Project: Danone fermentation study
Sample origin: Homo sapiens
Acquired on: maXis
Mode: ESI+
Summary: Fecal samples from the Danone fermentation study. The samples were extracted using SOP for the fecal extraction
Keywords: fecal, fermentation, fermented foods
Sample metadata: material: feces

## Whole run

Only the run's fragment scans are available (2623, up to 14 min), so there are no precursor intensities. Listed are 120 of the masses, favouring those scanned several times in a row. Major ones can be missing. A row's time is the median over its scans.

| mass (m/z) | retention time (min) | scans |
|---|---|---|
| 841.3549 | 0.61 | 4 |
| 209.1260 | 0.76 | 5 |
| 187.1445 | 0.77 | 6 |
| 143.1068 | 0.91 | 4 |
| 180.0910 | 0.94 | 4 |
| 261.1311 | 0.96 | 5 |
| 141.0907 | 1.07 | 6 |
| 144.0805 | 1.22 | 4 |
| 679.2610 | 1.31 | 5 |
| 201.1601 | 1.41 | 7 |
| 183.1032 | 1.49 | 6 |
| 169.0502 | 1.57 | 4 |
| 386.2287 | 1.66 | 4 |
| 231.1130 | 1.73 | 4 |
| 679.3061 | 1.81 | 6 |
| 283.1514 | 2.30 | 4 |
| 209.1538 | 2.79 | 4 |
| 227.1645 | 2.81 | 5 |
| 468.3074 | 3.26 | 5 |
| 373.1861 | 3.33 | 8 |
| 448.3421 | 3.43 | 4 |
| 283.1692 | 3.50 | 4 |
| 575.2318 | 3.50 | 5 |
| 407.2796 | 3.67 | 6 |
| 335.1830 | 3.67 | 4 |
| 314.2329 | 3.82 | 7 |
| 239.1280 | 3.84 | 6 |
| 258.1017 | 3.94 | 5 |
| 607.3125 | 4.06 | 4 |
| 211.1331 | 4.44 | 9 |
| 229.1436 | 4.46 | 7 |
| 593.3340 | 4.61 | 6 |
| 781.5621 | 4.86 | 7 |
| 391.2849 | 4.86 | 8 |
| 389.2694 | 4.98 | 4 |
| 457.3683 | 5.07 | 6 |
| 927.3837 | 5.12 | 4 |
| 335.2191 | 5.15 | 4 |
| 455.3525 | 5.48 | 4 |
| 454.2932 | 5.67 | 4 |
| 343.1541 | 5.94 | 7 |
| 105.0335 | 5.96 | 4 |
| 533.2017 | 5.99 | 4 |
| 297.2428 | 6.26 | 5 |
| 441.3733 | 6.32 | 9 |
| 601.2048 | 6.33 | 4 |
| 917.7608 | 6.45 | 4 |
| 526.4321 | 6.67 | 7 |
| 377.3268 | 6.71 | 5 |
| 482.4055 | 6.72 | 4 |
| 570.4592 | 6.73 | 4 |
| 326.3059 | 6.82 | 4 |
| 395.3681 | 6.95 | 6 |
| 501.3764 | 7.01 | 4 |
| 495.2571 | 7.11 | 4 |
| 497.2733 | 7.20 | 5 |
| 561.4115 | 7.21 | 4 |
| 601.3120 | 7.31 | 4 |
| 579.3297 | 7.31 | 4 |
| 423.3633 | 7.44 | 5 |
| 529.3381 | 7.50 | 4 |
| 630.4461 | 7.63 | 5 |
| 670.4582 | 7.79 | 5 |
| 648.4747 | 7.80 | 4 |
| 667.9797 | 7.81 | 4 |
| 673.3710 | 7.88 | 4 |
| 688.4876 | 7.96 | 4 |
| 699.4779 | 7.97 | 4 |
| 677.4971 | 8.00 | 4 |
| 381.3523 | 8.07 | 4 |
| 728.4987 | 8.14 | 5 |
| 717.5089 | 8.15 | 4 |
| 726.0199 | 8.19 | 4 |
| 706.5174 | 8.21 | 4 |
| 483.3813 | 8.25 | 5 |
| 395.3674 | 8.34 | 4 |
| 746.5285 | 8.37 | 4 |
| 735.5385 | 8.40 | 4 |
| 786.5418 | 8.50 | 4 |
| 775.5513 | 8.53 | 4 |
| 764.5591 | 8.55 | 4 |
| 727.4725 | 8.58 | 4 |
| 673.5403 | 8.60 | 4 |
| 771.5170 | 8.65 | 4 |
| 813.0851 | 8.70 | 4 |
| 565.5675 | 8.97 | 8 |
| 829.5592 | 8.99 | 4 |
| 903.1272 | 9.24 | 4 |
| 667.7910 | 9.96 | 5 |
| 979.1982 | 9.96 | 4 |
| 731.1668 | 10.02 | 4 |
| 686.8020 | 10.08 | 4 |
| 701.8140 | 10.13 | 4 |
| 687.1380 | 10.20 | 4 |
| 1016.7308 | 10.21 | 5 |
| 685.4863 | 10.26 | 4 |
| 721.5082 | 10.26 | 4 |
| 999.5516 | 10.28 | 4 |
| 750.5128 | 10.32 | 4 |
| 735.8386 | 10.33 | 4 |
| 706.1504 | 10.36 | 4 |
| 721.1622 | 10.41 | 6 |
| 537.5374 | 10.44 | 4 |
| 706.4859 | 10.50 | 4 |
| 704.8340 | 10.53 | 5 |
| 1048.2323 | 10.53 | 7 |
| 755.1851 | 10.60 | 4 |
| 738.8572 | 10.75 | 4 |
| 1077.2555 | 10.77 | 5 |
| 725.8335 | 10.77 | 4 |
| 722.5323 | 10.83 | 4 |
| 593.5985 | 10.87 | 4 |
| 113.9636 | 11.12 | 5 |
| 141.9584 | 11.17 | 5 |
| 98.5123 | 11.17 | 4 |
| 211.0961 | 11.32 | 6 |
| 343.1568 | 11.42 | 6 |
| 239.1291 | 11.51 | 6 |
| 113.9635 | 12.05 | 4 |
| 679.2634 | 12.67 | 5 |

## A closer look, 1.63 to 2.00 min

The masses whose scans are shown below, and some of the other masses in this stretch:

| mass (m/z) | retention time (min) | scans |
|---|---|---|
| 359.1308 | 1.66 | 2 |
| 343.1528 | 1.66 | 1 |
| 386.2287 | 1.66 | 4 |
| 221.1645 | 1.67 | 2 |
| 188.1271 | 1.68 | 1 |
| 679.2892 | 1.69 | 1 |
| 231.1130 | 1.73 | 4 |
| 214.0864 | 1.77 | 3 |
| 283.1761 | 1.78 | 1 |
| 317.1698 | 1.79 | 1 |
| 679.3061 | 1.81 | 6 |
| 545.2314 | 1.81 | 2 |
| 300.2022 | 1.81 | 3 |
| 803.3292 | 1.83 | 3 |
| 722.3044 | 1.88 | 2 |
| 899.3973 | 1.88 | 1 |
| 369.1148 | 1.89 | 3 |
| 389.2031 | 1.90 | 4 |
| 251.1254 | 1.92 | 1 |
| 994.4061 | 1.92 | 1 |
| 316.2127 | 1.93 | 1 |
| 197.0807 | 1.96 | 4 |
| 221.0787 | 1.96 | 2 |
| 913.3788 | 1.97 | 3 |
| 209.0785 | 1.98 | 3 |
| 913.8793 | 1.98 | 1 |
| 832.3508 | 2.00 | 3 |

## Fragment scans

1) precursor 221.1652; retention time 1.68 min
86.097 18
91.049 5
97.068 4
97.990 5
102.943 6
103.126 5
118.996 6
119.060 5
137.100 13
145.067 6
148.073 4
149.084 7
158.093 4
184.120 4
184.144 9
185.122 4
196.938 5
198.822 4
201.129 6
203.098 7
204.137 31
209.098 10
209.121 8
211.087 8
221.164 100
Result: C13H21N2O+; most likely C13H20N2O as [M+H]+. No structure assigned.

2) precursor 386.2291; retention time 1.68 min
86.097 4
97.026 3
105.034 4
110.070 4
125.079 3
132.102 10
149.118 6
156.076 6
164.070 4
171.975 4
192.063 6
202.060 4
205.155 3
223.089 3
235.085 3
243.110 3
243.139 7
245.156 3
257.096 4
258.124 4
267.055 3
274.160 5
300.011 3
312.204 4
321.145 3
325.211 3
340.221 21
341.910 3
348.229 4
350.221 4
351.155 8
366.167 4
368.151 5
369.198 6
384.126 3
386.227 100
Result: Small ions: 132.102 C6H14NO2+, 86.097 C5H12N+.

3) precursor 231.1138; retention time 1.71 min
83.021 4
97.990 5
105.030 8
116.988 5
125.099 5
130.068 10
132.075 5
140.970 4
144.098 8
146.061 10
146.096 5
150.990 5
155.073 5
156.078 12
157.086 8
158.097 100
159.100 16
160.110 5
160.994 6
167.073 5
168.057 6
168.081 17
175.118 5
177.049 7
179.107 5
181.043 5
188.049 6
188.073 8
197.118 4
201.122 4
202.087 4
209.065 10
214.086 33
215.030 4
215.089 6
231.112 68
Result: C13H15N2O2+; most likely C13H14N2O2 as [M+H]+. No structure assigned. (p = 0.73).
Peaks:
  146.096 = C10H12N+ loss of C3H3NO2
  158.097 = C11H12N+ loss of C2H3NO2
  168.081 = C12H10N+ loss of CH5NO2
  202.087 = C12H12NO2+ loss of CH3N
  214.086 = C13H12NO2+ loss of NH3
  231.112 = C13H15N2O2+ (precursor)
Chance of each structure for C13H14N2O2 [M+H]+:
  Tetrahydroharman-3-carboxylic acid, CC1NC(C(=O)O)Cc2c1[nH]c1ccccc21: 0.34
  not listed: 0.66

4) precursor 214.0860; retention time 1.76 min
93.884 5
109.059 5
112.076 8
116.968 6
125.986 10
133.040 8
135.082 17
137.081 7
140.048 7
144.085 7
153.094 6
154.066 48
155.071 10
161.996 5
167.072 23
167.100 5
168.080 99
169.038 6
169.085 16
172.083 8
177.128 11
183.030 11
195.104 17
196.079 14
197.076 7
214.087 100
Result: Appears at about the same time as scan 3, and together they fit one molecule, C13H14N2O2, as [M+H]+ there and [M+H-NH3]+ here. The ion is then C13H12NO2+.

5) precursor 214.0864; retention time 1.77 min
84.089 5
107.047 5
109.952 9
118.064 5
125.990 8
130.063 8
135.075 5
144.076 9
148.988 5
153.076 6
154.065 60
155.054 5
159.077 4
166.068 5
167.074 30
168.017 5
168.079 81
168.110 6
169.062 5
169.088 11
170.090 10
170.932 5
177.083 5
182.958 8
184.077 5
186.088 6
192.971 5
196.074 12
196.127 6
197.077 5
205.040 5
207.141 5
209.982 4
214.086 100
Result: Appears at about the same time as scan 3, and together they fit one molecule, C13H14N2O2, as [M+H]+ there and [M+H-NH3]+ here. The ion is then C13H12NO2+.

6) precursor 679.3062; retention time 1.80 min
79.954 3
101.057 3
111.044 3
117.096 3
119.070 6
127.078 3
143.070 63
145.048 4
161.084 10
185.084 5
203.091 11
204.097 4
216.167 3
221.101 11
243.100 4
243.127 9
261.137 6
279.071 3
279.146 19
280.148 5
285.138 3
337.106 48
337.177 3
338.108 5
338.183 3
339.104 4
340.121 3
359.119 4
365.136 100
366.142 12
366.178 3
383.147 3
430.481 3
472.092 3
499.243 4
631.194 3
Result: Small ions: 143.070 C7H11O3+, 119.070 C5H11O3+.

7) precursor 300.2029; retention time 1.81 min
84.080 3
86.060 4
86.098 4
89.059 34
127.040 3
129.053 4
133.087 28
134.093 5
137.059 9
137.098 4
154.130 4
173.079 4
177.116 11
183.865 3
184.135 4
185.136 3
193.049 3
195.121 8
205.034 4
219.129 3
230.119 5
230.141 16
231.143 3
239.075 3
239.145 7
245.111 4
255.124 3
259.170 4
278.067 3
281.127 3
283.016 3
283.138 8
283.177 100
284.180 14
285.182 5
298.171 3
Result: Tentatively Hexaethylene glycol, OCCOCCOCCOCCOCCOCCO (C12H26O7, [M+NH4]+). A better scan would help confirm this. (p = 0.54).
Peaks:
  89.059 = C4H9O2+
  137.059 = C8H9O2+
  283.177 = C12H27O7+ loss of NH3
Chance of each structure for C12H26O7 [M+NH4]+:
  Hexaethylene glycol, OCCOCCOCCOCCOCCOCCO: 0.54
  not listed: 0.46

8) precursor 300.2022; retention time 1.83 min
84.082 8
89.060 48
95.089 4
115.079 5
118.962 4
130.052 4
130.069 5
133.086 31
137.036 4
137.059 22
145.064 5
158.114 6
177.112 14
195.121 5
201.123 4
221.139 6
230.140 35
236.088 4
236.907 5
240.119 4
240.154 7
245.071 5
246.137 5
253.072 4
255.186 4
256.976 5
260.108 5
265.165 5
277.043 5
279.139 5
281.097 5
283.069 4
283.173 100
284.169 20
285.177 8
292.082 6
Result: Tentative composition C12H30NO7+. A better scan would help confirm this.

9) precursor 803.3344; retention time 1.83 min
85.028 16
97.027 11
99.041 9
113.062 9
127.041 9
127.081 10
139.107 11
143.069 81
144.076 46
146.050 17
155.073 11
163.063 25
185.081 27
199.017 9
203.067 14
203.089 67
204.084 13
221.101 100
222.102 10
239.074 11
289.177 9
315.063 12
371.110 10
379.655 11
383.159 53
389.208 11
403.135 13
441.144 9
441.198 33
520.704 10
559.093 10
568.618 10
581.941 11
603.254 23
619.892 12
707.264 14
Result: Small ions: 144.076 C5H10N3O2+, 85.028 C4H5O2+.

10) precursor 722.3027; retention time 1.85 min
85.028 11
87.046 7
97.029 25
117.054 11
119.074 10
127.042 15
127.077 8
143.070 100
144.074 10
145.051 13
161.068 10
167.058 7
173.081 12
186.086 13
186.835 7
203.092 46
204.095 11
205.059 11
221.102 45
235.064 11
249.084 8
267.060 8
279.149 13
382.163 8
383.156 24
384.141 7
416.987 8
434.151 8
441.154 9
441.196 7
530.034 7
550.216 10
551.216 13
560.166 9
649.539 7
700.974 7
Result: Small ions: 145.051 C7H5N4+, 117.054 C5H9O3+, 97.029 C5H5O2+, 85.028 C4H5O2+.

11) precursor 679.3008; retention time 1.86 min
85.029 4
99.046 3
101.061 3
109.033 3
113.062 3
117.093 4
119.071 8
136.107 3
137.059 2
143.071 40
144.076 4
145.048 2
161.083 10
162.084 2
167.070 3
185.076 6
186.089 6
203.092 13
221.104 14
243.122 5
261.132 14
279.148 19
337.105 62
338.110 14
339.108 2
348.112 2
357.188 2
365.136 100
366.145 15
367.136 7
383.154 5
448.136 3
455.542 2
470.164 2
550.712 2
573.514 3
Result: Small ions: 143.071 C7H11O3+, 119.071 C5H11O3+.

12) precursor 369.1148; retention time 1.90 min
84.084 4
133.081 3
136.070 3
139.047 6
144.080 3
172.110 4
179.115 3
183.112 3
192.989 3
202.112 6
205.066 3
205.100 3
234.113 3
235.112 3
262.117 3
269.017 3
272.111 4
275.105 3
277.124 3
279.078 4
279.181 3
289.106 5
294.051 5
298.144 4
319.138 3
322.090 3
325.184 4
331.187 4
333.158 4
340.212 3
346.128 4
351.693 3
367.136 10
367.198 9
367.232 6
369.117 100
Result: Tentative composition C15H22NaO9+. This ion alone may not settle the call.

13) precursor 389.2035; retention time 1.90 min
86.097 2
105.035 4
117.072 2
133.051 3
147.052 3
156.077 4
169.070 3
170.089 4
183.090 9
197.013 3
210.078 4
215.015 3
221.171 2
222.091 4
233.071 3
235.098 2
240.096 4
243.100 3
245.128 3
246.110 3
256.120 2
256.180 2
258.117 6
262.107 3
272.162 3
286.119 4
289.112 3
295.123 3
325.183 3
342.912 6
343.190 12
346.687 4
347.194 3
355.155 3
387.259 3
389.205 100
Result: Small ions: 156.077 C6H10N3O2+, 86.097 C5H12N+.

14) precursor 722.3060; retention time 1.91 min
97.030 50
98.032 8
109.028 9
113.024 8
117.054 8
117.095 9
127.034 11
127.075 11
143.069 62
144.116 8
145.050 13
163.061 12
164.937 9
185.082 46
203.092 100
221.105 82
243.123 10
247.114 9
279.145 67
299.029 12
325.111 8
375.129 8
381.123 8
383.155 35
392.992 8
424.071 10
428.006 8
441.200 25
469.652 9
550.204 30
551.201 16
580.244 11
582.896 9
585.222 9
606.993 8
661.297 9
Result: Small ions: 113.024 C5H5O3+, 109.028 C6H5O2+.

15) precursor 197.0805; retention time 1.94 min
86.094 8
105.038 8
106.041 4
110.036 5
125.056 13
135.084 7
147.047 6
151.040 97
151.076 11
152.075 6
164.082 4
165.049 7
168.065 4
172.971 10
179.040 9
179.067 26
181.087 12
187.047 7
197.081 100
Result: C10H13O4+; most likely C10H12O4 as [M+H]+. No structure assigned. A better scan would help confirm this. (p = 0.82).
Peaks:
  151.040 = C8H7O3+ loss of C2H6O
  151.076 = C9H11O2+ loss of CH2O2
  197.081 = C10H13O4+ (precursor)

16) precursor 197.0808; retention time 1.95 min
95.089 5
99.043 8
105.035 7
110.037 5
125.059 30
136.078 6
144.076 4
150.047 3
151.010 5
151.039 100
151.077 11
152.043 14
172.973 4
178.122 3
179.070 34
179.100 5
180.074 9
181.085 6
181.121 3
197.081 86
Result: C10H13O4+; most likely C10H12O4 as [M+H]+. No structure assigned. (p = 0.93). Class: Organooxygen compounds. A better scan would help confirm this.
Peaks:
  125.059 = C7H9O2+ loss of C3H4O2
  151.039 = C8H7O3+ loss of C2H6O
  179.070 = C10H11O3+ loss of H2O
  197.081 = C10H13O4+ (precursor)
Chance of each structure for C10H12O4 [M+H]+:
  beta-Hydroxypropiovanillone, COc1cc(C(=O)CCO)ccc1O: 0.11
  not listed: 0.89

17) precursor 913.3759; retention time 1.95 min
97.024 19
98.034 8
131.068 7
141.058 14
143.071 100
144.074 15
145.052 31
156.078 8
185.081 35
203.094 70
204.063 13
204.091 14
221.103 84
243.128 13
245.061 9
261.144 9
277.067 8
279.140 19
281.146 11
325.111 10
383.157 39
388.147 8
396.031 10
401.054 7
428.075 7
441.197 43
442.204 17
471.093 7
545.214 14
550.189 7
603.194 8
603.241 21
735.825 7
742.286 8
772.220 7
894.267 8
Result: Small ions: 143.071 C7H11O3+, 98.034 C3H4N3O+.

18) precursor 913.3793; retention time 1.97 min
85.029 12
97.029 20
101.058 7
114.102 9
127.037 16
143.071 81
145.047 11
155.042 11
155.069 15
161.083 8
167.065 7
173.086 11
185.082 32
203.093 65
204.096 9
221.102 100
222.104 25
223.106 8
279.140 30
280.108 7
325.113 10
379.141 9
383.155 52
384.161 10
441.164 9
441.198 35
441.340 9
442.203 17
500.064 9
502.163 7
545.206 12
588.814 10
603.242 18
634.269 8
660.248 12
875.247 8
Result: Small ions: 161.083 C8H9N4+, 143.071 C7H11O3+, 114.102 C5H12N3+, 97.029 C5H5O2+, 85.029 C4H5O2+.

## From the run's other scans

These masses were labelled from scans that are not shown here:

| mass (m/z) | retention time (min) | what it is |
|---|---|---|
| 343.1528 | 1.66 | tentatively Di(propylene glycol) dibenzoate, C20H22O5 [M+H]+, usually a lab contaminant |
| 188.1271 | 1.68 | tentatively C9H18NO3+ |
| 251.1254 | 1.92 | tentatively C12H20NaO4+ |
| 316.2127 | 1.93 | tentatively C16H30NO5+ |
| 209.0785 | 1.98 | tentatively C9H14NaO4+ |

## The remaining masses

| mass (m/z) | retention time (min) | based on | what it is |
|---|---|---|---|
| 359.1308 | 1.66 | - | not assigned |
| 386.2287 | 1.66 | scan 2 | not assigned |
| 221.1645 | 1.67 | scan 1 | probably C13H20N2O [M+H]+ |
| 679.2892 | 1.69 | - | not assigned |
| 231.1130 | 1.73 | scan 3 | probably C13H14N2O2 [M+H]+ |
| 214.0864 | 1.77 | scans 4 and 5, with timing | probably [M+H-NH3]+ of the molecule that gives 231.1130 (C13H14N2O2) |
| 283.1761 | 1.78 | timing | probably [M+H]+ of the molecule that gives 300.2022 (tentatively Hexaethylene glycol), usually a lab contaminant |
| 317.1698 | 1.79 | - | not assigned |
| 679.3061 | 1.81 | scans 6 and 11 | not assigned |
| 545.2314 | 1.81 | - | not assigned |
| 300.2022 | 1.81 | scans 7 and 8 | tentatively Hexaethylene glycol, C12H26O7 [M+NH4]+, usually a lab contaminant |
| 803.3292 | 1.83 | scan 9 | not assigned |
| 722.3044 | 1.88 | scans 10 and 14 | not assigned |
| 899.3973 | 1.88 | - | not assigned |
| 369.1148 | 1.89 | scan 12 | tentatively C15H22NaO9+ |
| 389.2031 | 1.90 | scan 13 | not assigned |
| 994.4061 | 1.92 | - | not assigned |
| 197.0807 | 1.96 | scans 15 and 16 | probably C10H12O4 [M+H]+ |
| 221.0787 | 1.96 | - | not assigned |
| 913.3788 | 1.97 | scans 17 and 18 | not assigned |
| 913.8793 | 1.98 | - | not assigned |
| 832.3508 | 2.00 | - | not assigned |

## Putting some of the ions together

- At 1.73 min, 2 masses probably come from one molecule, C13H14N2O2: 231.1130 [M+H]+ and 214.0864 [M+H-NH3]+.
- At 1.81 min, 2 masses probably come from one molecule, tentatively Hexaethylene glycol (C12H26O7), usually a lab contaminant: 300.2022 [M+NH4]+ and 283.1761 [M+H]+.